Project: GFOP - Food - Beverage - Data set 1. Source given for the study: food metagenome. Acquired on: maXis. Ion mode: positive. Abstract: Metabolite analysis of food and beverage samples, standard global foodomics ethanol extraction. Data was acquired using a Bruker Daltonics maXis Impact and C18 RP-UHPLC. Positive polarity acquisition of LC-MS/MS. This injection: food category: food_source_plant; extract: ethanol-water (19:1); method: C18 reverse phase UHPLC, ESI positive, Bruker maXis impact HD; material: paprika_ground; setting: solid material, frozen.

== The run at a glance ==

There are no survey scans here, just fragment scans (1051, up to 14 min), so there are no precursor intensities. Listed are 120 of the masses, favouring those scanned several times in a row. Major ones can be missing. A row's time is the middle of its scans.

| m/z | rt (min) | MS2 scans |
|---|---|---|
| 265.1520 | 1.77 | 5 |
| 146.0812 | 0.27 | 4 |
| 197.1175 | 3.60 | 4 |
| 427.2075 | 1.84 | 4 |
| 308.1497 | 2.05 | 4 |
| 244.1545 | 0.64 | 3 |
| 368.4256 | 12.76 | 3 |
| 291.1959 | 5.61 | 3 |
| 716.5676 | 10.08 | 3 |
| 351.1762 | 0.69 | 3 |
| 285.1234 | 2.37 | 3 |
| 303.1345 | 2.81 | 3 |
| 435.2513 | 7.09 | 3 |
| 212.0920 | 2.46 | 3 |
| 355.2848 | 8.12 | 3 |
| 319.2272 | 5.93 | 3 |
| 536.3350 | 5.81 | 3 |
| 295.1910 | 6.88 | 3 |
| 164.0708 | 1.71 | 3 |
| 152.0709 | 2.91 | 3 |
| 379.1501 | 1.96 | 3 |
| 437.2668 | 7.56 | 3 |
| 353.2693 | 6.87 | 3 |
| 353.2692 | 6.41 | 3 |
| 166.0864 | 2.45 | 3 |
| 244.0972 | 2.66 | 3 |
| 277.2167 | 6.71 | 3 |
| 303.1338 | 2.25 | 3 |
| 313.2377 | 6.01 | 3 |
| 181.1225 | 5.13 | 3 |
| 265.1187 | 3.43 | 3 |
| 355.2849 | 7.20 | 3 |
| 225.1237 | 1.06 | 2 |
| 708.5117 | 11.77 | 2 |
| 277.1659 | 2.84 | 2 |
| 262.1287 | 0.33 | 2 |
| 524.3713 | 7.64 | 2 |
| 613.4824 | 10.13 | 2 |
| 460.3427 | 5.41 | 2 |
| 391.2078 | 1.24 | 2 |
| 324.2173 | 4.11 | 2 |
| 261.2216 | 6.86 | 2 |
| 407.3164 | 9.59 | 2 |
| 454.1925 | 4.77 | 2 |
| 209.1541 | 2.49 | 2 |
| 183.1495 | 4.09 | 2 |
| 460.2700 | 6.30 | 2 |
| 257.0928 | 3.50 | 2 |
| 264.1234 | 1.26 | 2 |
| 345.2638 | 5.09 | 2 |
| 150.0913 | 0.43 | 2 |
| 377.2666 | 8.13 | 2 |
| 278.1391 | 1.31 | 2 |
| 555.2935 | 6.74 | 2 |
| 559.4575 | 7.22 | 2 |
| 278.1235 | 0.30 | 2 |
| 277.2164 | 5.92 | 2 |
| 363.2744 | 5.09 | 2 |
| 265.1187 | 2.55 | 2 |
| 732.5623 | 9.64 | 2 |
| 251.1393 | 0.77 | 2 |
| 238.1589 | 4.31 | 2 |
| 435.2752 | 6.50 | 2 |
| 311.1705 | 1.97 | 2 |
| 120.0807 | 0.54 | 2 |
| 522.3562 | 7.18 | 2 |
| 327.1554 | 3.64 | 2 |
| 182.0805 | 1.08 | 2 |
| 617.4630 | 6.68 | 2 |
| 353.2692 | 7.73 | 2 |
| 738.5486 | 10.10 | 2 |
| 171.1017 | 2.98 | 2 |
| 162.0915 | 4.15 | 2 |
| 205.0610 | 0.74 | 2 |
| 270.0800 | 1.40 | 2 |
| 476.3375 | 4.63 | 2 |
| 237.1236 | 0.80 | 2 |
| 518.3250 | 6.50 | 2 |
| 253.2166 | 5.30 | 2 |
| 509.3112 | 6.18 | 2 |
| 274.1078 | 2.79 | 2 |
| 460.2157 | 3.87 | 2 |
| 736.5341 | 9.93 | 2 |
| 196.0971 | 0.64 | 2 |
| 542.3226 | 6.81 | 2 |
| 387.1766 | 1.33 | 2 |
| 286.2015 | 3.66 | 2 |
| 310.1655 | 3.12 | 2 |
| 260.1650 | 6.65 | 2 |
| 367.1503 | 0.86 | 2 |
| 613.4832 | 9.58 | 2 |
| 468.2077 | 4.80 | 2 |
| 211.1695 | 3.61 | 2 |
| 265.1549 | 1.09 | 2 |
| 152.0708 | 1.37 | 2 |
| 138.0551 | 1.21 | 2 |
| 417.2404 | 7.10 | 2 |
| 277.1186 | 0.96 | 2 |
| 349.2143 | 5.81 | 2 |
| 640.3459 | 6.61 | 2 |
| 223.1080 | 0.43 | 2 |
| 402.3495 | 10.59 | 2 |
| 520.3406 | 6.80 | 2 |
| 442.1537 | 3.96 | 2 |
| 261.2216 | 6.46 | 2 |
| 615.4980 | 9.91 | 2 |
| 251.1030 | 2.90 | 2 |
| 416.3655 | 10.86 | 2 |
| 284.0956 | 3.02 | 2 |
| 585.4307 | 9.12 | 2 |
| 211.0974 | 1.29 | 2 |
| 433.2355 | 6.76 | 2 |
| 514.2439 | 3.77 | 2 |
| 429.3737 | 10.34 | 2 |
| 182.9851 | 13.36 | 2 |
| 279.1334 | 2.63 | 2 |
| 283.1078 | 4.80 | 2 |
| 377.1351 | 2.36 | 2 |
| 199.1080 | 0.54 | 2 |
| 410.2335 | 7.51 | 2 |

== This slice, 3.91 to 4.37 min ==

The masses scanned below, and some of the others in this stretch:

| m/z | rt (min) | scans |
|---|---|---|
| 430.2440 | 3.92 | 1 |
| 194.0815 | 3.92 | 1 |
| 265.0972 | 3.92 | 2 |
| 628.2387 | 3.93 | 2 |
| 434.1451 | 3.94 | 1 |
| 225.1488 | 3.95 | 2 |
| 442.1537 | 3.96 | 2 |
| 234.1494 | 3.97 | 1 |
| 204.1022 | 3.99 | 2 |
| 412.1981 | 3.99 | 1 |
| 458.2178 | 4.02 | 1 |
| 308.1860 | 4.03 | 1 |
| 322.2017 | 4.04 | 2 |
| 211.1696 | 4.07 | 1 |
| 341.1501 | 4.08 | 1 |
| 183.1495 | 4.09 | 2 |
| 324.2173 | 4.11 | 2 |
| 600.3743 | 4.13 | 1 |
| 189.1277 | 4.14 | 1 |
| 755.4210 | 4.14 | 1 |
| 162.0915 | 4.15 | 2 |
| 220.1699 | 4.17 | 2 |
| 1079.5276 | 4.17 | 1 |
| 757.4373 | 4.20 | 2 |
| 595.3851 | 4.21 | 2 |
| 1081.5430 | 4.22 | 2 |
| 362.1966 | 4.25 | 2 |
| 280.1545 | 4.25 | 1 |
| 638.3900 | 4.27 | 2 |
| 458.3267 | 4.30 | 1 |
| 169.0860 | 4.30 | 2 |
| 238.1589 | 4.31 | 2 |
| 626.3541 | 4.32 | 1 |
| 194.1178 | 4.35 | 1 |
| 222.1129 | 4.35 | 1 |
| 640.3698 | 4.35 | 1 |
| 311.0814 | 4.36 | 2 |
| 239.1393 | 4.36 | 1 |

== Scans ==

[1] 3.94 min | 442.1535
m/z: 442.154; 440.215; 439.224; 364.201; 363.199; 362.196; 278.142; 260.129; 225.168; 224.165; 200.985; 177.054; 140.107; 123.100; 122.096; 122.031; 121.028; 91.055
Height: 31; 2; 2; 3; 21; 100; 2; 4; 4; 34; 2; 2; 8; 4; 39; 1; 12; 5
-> Likely formula C20H27NO8S ([M+H]+, ion C20H28NO8S+).
Peak formulas, by exact mass:
- m/z 442.154 C20H28NO8S+ precursor
- m/z 362.196 C20H28NO5+ (SO3 lost)
- m/z 260.129 C15H18NO3+
- m/z 224.165 C13H22NO2+
- m/z 140.107 C8H14NO+
- m/z 122.096 C8H12N+
- m/z 121.028 C7H5O2+
- m/z 91.055 C7H7+

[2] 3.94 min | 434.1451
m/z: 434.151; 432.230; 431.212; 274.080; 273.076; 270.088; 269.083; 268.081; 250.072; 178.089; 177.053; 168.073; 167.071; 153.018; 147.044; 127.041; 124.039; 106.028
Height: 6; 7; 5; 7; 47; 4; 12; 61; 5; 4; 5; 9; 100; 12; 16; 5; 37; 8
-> Tentative composition C21H24NO9+.
Peak formulas, by exact mass:
- m/z 273.076 C15H13O5+
- m/z 268.081 C12H14NO6+
- m/z 167.071 C9H11O3+
- m/z 153.018 C7H5O4+
- m/z 147.044 C9H7O2+
- m/z 124.039 C6H6NO2+
- m/z 106.028 C6H4NO+

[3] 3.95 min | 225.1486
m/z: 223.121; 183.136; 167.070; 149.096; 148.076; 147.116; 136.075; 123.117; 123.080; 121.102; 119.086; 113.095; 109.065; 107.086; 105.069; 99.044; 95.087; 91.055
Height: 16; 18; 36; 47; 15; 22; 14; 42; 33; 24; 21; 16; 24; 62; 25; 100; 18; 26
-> Ion formula C13H21O3+; adduct and structure open.
Peak formulas, by exact mass:
- m/z 167.070 C9H11O3+ (C4H10 lost)
- m/z 149.096 C10H13O+ (C3H8O2 lost)
- m/z 123.117 C9H15+
- m/z 123.080 C8H11O+
- m/z 121.102 C9H13+
- m/z 119.086 C9H11+
- m/z 113.095 C7H13O+
- m/z 109.065 C7H9O+
- m/z 107.086 C8H11+
- m/z 105.069 C8H9+
- m/z 99.044 C5H7O2+
- m/z 95.087 C7H11+
- m/z 91.055 C7H7+

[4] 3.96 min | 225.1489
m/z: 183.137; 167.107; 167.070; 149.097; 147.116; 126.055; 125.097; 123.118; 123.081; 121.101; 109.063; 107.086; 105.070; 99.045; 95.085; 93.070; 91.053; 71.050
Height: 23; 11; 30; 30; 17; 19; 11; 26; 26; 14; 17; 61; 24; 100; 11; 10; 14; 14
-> Ion formula C13H21O3+; adduct and structure open.
Peak formulas, by exact mass:
- m/z 167.107 C10H15O2+ (C3H6O lost)
- m/z 167.070 C9H11O3+ (C4H10 lost)
- m/z 149.097 C10H13O+ (C3H8O2 lost)
- m/z 147.116 C11H15+ (C2H6O3 lost)
- m/z 123.118 C9H15+
- m/z 123.081 C8H11O+
- m/z 121.101 C9H13+
- m/z 107.086 C8H11+
- m/z 105.070 C8H9+
- m/z 99.045 C5H7O2+
- m/z 95.085 C7H11+
- m/z 93.070 C7H9+
- m/z 91.053 C7H7+

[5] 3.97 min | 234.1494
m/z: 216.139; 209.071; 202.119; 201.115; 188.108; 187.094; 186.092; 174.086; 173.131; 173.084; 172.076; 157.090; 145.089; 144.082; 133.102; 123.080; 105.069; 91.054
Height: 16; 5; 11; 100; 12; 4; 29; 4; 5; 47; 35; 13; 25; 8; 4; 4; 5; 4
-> Ion formula C14H20NO2+; adduct and structure open.
Peak formulas, by exact mass:
- m/z 216.139 C14H18NO+ (H2O lost)
- m/z 201.115 C13H15NO+•
- m/z 188.108 C12H14NO+ (C2H6O lost)
- m/z 186.092 C12H12NO+
- m/z 173.084 C11H11NO+•
- m/z 172.076 C11H10NO+
- m/z 157.090 C11H11N+•
- m/z 145.089 C10H11N+•
- m/z 105.069 C8H9+

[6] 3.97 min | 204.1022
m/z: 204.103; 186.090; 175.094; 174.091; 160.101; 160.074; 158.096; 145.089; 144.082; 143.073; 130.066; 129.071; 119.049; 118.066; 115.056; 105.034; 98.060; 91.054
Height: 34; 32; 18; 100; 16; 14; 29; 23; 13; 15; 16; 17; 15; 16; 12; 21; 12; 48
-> Ion formula C12H14NO2+; adduct and structure open.
Peak formulas, by exact mass:
- m/z 204.103 C12H14NO2+ precursor
- m/z 174.091 C11H12NO+ (CH2O lost)
- m/z 158.096 C11H12N+ (CH2O2 lost)
- m/z 145.089 C10H11N+•
- m/z 144.082 C10H10N+ (C2H4O2 lost)
- m/z 143.073 C10H9N+•
- m/z 119.049 C8H7O+ (C4H7NO lost)
- m/z 118.066 C8H8N+ (C4H6O2 lost)
- m/z 105.034 C7H5O+ (C5H9NO lost)
- m/z 98.060 C5H8NO+
- m/z 91.054 C7H7+

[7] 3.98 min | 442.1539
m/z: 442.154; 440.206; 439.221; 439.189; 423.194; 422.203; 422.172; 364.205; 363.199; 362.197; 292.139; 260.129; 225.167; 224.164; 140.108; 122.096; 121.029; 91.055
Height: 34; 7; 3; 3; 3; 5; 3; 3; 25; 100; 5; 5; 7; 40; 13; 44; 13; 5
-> Likely formula C20H27NO8S ([M+H]+, ion C20H28NO8S+).
Peak formulas, by exact mass:
- m/z 442.154 C20H28NO8S+ precursor
- m/z 362.197 C20H28NO5+ (SO3 lost)
- m/z 292.139 C12H22NO7+
- m/z 260.129 C15H18NO3+
- m/z 224.164 C13H22NO2+
- m/z 140.108 C8H14NO+
- m/z 122.096 C8H12N+
- m/z 121.029 C7H5O2+
- m/z 91.055 C7H7+

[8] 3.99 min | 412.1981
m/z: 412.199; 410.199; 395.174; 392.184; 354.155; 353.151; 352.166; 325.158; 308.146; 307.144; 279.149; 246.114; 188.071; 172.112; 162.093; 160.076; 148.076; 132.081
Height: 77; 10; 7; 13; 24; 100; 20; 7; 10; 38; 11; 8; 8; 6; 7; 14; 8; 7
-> Likely formula C21H25N5O4 ([M+H]+, ion C21H26N5O4+). Likely class: Carboxylic acids and derivatives.
Peak formulas, by exact mass:
- m/z 412.199 C21H26N5O4+ precursor
- m/z 353.151 C20H21N2O4+ (CH5N3 lost)
- m/z 352.166 C20H22N3O3+ (CH4N2O lost)
- m/z 307.144 C19H19N2O2+
- m/z 279.149 C18H19N2O+
- m/z 188.071 C11H10NO2+
- m/z 172.112 C12H14N+
- m/z 160.076 C10H10NO+
- m/z 148.076 C9H10NO+
- m/z 132.081 C9H10N+

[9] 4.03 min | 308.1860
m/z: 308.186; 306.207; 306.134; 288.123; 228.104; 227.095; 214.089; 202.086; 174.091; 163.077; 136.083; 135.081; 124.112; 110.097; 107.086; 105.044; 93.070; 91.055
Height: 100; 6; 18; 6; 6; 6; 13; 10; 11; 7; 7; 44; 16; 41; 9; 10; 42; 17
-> Likely formula C17H25NO4 ([M+H]+, ion C17H26NO4+).
Peak formulas, by exact mass:
- m/z 308.186 C17H26NO4+ precursor
- m/z 174.091 C11H12NO+
- m/z 135.081 C9H11O+
- m/z 124.112 C8H14N+
- m/z 110.097 C7H12N+
- m/z 107.086 C8H11+
- m/z 93.070 C7H9+
- m/z 91.055 C7H7+

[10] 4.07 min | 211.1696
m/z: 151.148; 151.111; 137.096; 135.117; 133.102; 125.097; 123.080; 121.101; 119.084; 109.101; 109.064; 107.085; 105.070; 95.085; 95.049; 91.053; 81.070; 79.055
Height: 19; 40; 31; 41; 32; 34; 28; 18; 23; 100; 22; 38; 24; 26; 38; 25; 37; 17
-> Ion formula C13H23O2+; adduct and structure open.
Peak formulas, by exact mass:
- m/z 151.148 C11H19+ (C2H4O2 lost)
- m/z 151.111 C10H15O+ (C3H8O lost)
- m/z 137.096 C9H13O+ (C4H10O lost)
- m/z 135.117 C10H15+ (C3H8O2 lost)
- m/z 133.102 C10H13+
- m/z 125.097 C8H13O+ (C5H10O lost)
- m/z 123.080 C8H11O+ (C5H12O lost)
- m/z 121.101 C9H13+ (C4H10O2 lost)
- m/z 109.101 C8H13+
- m/z 107.085 C8H11+
- m/z 105.070 C8H9+
- m/z 95.085 C7H11+
- m/z 95.049 C6H7O+
- m/z 91.053 C7H7+
- m/z 81.070 C6H9+
- m/z 79.055 C6H7+

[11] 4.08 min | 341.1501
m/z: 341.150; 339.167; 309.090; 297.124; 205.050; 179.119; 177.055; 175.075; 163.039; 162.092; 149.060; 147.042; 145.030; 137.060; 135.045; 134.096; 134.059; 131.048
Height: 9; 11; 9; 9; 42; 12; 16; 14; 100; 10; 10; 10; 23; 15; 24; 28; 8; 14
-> Likely formula C19H20N2O4 ([M+H]+, ion C19H21N2O4+).
Peak formulas, by exact mass:
- m/z 341.150 C19H21N2O4+ precursor
- m/z 297.124 C17H17N2O3+ (C2H4O lost)
- m/z 205.050 C11H9O4+
- m/z 179.119 C10H15N2O+
- m/z 177.055 C10H9O3+
- m/z 175.075 C11H11O2+
- m/z 163.039 C9H7O3+
- m/z 162.092 C10H12NO+
- m/z 149.060 C9H9O2+
- m/z 137.060 C8H9O2+
- m/z 135.045 C8H7O2+
- m/z 134.096 C9H12N+
- m/z 131.048 C9H7O+

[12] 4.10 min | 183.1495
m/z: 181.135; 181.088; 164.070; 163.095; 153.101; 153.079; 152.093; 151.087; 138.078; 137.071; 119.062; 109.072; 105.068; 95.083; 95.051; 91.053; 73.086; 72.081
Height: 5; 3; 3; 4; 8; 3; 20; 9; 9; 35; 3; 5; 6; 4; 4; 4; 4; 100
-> Tentative composition C10H19N2O+. This scan alone may not settle the call.
Peak formulas, by exact mass:
- m/z 91.053 C7H7+
- m/z 72.081 C4H10N+

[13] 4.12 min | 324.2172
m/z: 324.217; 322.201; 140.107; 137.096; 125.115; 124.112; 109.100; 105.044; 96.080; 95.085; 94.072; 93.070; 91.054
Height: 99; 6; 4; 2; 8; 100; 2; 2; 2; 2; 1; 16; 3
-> Likely formula C18H29NO4 ([M+H]+, ion C18H30NO4+).
Possible structures for C18H29NO4 [M+H]+ (probability):
- CN1C2CCC1CC(OC(=O)C1C(O)C(O)C3CC1C3(C)C)C2 24%
- none of these 76%
Peak formulas, by exact mass:
- m/z 324.217 C18H30NO4+ precursor
- m/z 124.112 C8H14N+
- m/z 93.070 C7H9+

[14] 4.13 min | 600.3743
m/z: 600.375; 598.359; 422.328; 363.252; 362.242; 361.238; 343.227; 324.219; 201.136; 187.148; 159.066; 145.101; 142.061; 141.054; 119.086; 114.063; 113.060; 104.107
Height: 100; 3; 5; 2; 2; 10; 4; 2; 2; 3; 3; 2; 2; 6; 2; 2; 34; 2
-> Small ions: 159.066 C7H11O4+, 145.101 C11H13+, 142.061 C5H8N3O2+, 119.086 C9H11+, 113.060 C6H9O2+, 104.107 C5H14NO+.

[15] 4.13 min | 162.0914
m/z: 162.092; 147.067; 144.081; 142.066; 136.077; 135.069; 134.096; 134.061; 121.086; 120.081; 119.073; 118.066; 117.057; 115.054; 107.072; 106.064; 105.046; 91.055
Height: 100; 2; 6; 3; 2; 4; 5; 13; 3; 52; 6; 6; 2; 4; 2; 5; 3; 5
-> Ion formula C10H12NO+; adduct and structure open.
Peak formulas, by exact mass:
- m/z 162.092 C10H12NO+ precursor
- m/z 144.081 C10H10N+ (H2O lost)
- m/z 134.096 C9H12N+ (CO lost)
- m/z 134.061 C8H8NO+ (C2H4 lost)
- m/z 120.081 C8H10N+ (C2H2O lost)
- m/z 119.073 C8H9N+•
- m/z 118.066 C8H8N+ (C2H4O lost)
- m/z 115.054 C9H7+ (CH5NO lost)
- m/z 106.064 C7H8N+ (C3H4O lost)
- m/z 91.055 C7H7+ (C3H5NO lost)

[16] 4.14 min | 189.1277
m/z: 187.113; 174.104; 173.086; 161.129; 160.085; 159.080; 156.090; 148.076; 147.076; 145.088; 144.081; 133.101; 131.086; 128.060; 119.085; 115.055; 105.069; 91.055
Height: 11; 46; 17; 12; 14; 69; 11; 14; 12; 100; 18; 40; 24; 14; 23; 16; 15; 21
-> Tentative composition C13H17O+.
Possible structures for C13H16O [M+H]+ (probability):
- 2,5,7,8-tetramethyl-2H-chromene, Cc1cc(C)c2c(c1C)OC(C)C=C2 8%
- 2,2,5,7-tetramethylchromene, Cc1cc(C)c2c(c1)OC(C)(C)C=C2 6%
- 2,6,7,8-tetramethyl-2H-chromene, Cc1cc2c(c(C)c1C)OC(C)C=C2 4%
- none of these 82%
Peak formulas, by exact mass:
- m/z 174.104 C12H14O+•
- m/z 159.080 C11H11O+ (C2H6 lost)
- m/z 133.101 C10H13+ (C3H4O lost)
- m/z 131.086 C10H11+ (C3H6O lost)
- m/z 119.085 C9H11+ (C4H6O lost)
- m/z 115.055 C9H7+ (C4H10O lost)
- m/z 105.069 C8H9+ (C5H8O lost)
- m/z 91.055 C7H7+ (C6H10O lost)

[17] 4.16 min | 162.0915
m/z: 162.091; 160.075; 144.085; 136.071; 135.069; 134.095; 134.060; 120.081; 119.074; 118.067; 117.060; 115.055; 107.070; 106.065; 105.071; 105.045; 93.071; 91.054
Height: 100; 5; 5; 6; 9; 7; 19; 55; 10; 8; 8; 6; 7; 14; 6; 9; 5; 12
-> Likely formula C10H11NO ([M+H]+, ion C10H12NO+).
Peak formulas, by exact mass:
- m/z 162.091 C10H12NO+ precursor
- m/z 135.069 C8H9NO+•
- m/z 134.060 C8H8NO+ (C2H4 lost)
- m/z 120.081 C8H10N+ (C2H2O lost)
- m/z 115.055 C9H7+ (CH5NO lost)
- m/z 106.065 C7H8N+ (C3H4O lost)
- m/z 91.054 C7H7+ (C3H5NO lost)

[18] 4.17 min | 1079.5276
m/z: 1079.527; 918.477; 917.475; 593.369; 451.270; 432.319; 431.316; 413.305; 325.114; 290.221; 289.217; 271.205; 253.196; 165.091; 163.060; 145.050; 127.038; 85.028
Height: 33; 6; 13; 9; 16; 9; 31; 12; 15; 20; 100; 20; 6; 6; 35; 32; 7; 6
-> Ion formula C51H83O24+; adduct and structure open.
Possible structures for C51H84O25 [M+H-H2O]+ (probability):
- C=C(CCC1(O)OC2CC3C4CCC5CC(OC6OC(CO)C(OC7OC(CO)C(O)C(O)C7OC7OC(CO)C(O)C(O)C7O)C(O)C6O)C(O)CC5(C)C4CCC3(C)C2C1C)COC1OC(CO)C(O)C(O)C1O 15%
- C=C(CCC1(O)OC2CC3C4CCC5CC(OC6OC(CO)C(OC7OC(CO)C(O)C(O)C7OC7OC(CO)C(O)C(O)C7O)C(O)C6O)CCC5(C)C4CC(O)C3(C)C2C1C)COC1OC(CO)C(O)C(O)C1O 6%
- none of these 79%
Peak formulas, by exact mass:
- m/z 1079.527 C51H83O24+ precursor
- m/z 917.475 C45H73O19+
- m/z 451.270 C25H39O7+
- m/z 431.316 C27H43O4+
- m/z 413.305 C27H41O3+
- m/z 325.114 C12H21O10+
- m/z 289.217 C19H29O2+
- m/z 271.205 C19H27O+
- m/z 253.196 C19H25+
- m/z 165.091 C10H13O2+
- m/z 163.060 C6H11O5+
- m/z 145.050 C6H9O4+
- m/z 85.028 C4H5O2+

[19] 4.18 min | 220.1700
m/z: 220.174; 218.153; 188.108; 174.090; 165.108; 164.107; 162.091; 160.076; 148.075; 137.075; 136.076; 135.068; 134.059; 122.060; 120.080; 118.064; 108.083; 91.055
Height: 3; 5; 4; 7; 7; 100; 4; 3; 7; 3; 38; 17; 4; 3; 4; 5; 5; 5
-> [M+H]+ of C14H21NO; best candidate, uncertain: 6-Ethoxy-2,3,4-trimethyl-1,2,3,4-tetrahydroquinoline, CCOc1ccc2c(c1)C(C)CC(C)(C)N2.
Possible structures for C14H21NO [M+H]+ (probability):
- 6-Ethoxy-2,3,4-trimethyl-1,2,3,4-tetrahydroquinoline, CCOc1ccc2c(c1)C(C)CC(C)(C)N2 55%
- 8-ethoxy-2,2,4-trimethyl-3,4-dihydro-1H-quinoline, CCOc1cccc2c1NC(C)(C)CC2C 22%
- 7-ethoxy-2,2,4-trimethyl-3,4-dihydro-1H-quinoline, CCOc1ccc2c(c1)NC(C)(C)CC2C 5%
- 7-ethoxy-1,1,3-trimethyl-2,3-dihydroinden-4-amine, CCOc1ccc(N)c2c1C(C)(C)CC2C 4%
- none of these 14%
Peak formulas, by exact mass:
- m/z 164.107 C10H14NO+ (C4H8 lost)
- m/z 162.091 C10H12NO+ (C4H10 lost)
- m/z 136.076 C8H10NO+ (C6H12 lost)
- m/z 135.068 C8H9NO+•
- m/z 120.080 C8H10N+
- m/z 118.064 C8H8N+
- m/z 91.055 C7H7+

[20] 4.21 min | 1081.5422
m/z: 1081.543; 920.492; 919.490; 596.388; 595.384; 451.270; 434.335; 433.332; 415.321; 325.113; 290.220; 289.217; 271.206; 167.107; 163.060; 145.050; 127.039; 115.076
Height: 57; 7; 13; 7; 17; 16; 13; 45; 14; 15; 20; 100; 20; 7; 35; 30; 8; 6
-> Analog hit: Tomatoside A | CC(CCC1(O)OC2CC3C4CCC5CC(OC6OC(CO)C(OC7OC(CO)C(O)C(O)C7OC7OC(CO)C(O)C(O)C7O)C(O)C6O)CCC5(C)C4CCC3(C)C2C1C)COC1OC(CO)C(O)C(O)C1O | [M+H-H2O]+ | delta +15.9949 | +O. 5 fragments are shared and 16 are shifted. That gives C51H85O24+. Most simply an extra oxygen (hydroxylated or oxidized form), position undetermined. The formula is firmer than the structure.
Peak formulas, by exact mass:
- m/z 1081.543 C51H85O24+ precursor
- m/z 595.384 C33H55O9+
- m/z 451.270 C25H39O7+
- m/z 433.332 C27H45O4+
- m/z 325.113 C12H21O10+
- m/z 289.217 C19H29O2+
- m/z 271.206 C19H27O+
- m/z 167.107 C10H15O2+
- m/z 163.060 C6H11O5+
- m/z 145.050 C6H9O4+
- m/z 115.076 C6H11O2+

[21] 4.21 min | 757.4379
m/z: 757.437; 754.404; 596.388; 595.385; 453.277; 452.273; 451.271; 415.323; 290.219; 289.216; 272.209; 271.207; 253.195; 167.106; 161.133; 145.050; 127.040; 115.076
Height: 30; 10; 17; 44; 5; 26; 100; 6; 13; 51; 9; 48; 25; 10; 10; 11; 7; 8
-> Ion formula C39H65O14+; adduct and structure open. Likely class: Steroids and steroid derivatives.
Peak formulas, by exact mass:
- m/z 757.437 C39H65O14+ precursor
- m/z 595.385 C33H55O9+
- m/z 289.216 C19H29O2+
- m/z 271.207 C19H27O+
- m/z 253.195 C19H25+
- m/z 167.106 C10H15O2+
- m/z 161.133 C12H17+
- m/z 145.050 C6H9O4+
- m/z 127.040 C6H7O3+
- m/z 115.076 C6H11O2+

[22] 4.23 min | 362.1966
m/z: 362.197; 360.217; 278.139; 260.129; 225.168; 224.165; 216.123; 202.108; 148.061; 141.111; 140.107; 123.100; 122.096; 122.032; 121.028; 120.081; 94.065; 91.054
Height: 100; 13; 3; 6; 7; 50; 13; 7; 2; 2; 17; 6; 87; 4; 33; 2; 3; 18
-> Likely formula C20H27NO5 ([M+H]+, ion C20H28NO5+).
Peak formulas, by exact mass:
- m/z 362.197 C20H28NO5+ precursor
- m/z 260.129 C15H18NO3+
- m/z 224.165 C13H22NO2+
- m/z 216.123 C10H18NO4+
- m/z 202.108 C9H16NO4+
- m/z 140.107 C8H14NO+
- m/z 122.096 C8H12N+
- m/z 121.028 C7H5O2+
- m/z 91.054 C7H7+

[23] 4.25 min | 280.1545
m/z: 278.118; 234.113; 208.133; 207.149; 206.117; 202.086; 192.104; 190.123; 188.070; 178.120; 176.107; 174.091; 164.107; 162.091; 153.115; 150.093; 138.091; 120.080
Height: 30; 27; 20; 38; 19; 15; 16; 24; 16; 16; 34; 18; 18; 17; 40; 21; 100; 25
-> Ion formula C15H22NO4+; adduct and structure open.
Peak formulas, by exact mass:
- m/z 234.113 C13H16NO3+ (C2H6O lost)
- m/z 208.133 C12H18NO2+ (C3H4O2 lost)
- m/z 206.117 C12H16NO2+ (C3H6O2 lost)
- m/z 202.086 C12H12NO2+
- m/z 190.123 C12H16NO+ (C3H6O3 lost)
- m/z 176.107 C11H14NO+
- m/z 174.091 C11H12NO+
- m/z 164.107 C10H14NO+
- m/z 162.091 C10H12NO+
- m/z 138.091 C8H12NO+
- m/z 120.080 C8H10N+

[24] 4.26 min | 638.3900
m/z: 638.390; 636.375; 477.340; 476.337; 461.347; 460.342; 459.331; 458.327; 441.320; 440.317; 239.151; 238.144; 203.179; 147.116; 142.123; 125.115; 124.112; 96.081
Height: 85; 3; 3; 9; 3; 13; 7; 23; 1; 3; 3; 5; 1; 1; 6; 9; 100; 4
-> Precursor loses C6H12O6 to 458.327. Small ions: 142.123 C8H16NO+, 124.112 C8H14N+.

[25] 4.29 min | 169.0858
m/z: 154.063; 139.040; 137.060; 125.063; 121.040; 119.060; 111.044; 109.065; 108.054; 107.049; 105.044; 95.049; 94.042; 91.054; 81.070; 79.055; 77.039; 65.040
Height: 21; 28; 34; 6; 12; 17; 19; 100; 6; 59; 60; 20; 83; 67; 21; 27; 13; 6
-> Likely formula C9H12O3 ([M+H]+, ion C9H13O3+).
Possible structures for C9H12O3 [M+H]+ (probability):
- 2,6-Dimethoxy-4-methylphenol, COc1cc(C)cc(OC)c1O 9%
- 2,3-dimethoxy-5-methylphenol, COc1cc(C)cc(O)c1OC 4%
- none of these 87%
Peak formulas, by exact mass:
- m/z 154.063 C8H10O3+•
- m/z 137.060 C8H9O2+ (CH4O lost)
- m/z 111.044 C6H7O2+ (C3H6O lost)
- m/z 109.065 C7H9O+ (C2H4O2 lost)
- m/z 107.049 C7H7O+ (C2H6O2 lost)
- m/z 95.049 C6H7O+ (C3H6O2 lost)
- m/z 94.042 C6H6O+•
- m/z 91.054 C7H7+ (C2H6O3 lost)
- m/z 81.070 C6H9+ (C3H4O3 lost)
- m/z 79.055 C6H7+ (C3H6O3 lost)
- m/z 77.039 C6H5+ (C3H8O3 lost)

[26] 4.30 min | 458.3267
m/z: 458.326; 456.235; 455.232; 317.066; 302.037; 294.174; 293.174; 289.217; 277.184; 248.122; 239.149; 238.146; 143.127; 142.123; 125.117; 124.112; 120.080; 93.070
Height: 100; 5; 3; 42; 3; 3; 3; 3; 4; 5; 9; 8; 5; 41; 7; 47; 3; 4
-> Small ions: 142.123 C8H16NO+, 124.112 C8H14N+, 120.080 C8H10N+, 93.070 C7H9+.

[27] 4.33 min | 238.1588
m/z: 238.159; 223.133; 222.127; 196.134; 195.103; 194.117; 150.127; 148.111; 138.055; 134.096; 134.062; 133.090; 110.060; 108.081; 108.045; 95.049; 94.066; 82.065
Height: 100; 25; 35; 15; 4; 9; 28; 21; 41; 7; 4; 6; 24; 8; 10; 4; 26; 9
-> Small ions: 108.081 C7H10N+, 82.065 C5H8N+.

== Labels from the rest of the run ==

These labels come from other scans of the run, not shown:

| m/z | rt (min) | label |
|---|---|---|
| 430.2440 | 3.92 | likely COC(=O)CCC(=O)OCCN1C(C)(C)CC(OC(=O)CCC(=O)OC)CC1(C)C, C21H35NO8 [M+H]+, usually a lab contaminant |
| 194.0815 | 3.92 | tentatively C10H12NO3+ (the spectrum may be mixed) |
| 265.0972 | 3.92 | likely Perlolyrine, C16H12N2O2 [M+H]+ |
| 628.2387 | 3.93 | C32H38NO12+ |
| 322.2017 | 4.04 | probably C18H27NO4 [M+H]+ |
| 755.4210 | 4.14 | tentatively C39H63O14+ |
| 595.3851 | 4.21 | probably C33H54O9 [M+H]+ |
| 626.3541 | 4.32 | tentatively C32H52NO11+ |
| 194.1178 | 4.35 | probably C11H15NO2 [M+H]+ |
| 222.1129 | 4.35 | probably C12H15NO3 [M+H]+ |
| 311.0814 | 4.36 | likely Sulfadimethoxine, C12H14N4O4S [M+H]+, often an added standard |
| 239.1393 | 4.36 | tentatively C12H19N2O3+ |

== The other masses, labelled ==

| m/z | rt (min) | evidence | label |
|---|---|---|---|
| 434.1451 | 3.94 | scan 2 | tentatively C21H24NO9+ |
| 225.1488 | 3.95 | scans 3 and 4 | C13H21O3+ |
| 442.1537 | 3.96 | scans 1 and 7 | probably C20H27NO8S [M+H]+ |
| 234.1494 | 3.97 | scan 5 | C14H20NO2+ |
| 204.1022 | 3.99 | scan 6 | C12H14NO2+ |
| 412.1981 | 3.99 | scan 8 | probably C21H25N5O4 [M+H]+ |
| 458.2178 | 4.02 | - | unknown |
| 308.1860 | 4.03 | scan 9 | probably C17H25NO4 [M+H]+ |
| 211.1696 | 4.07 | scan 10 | C13H23O2+ |
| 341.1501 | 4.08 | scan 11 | probably C19H20N2O4 [M+H]+ |
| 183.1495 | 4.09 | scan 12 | tentatively C10H19N2O+ |
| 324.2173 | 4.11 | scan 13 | probably C18H29NO4 [M+H]+ |
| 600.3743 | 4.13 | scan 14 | unknown |
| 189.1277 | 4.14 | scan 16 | tentatively C13H17O+ |
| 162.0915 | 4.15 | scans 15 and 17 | probably C10H11NO [M+H]+ |
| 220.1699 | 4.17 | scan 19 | tentatively 6-Ethoxy-2,3,4-trimethyl-1,2,3,4-tetrahydroquinoline, C14H21NO [M+H]+, usually a lab contaminant |
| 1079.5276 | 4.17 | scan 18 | C51H83O24+ |
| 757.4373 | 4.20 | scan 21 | C39H65O14+ |
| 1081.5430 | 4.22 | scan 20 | C51H85O24+ |
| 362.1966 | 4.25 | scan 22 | probably C20H27NO5 [M+H]+ |
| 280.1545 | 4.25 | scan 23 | C15H22NO4+ |
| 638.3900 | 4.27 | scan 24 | unknown |
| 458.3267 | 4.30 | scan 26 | unknown |
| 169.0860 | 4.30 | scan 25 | probably C9H12O3 [M+H]+ |
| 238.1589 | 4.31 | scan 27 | unknown |
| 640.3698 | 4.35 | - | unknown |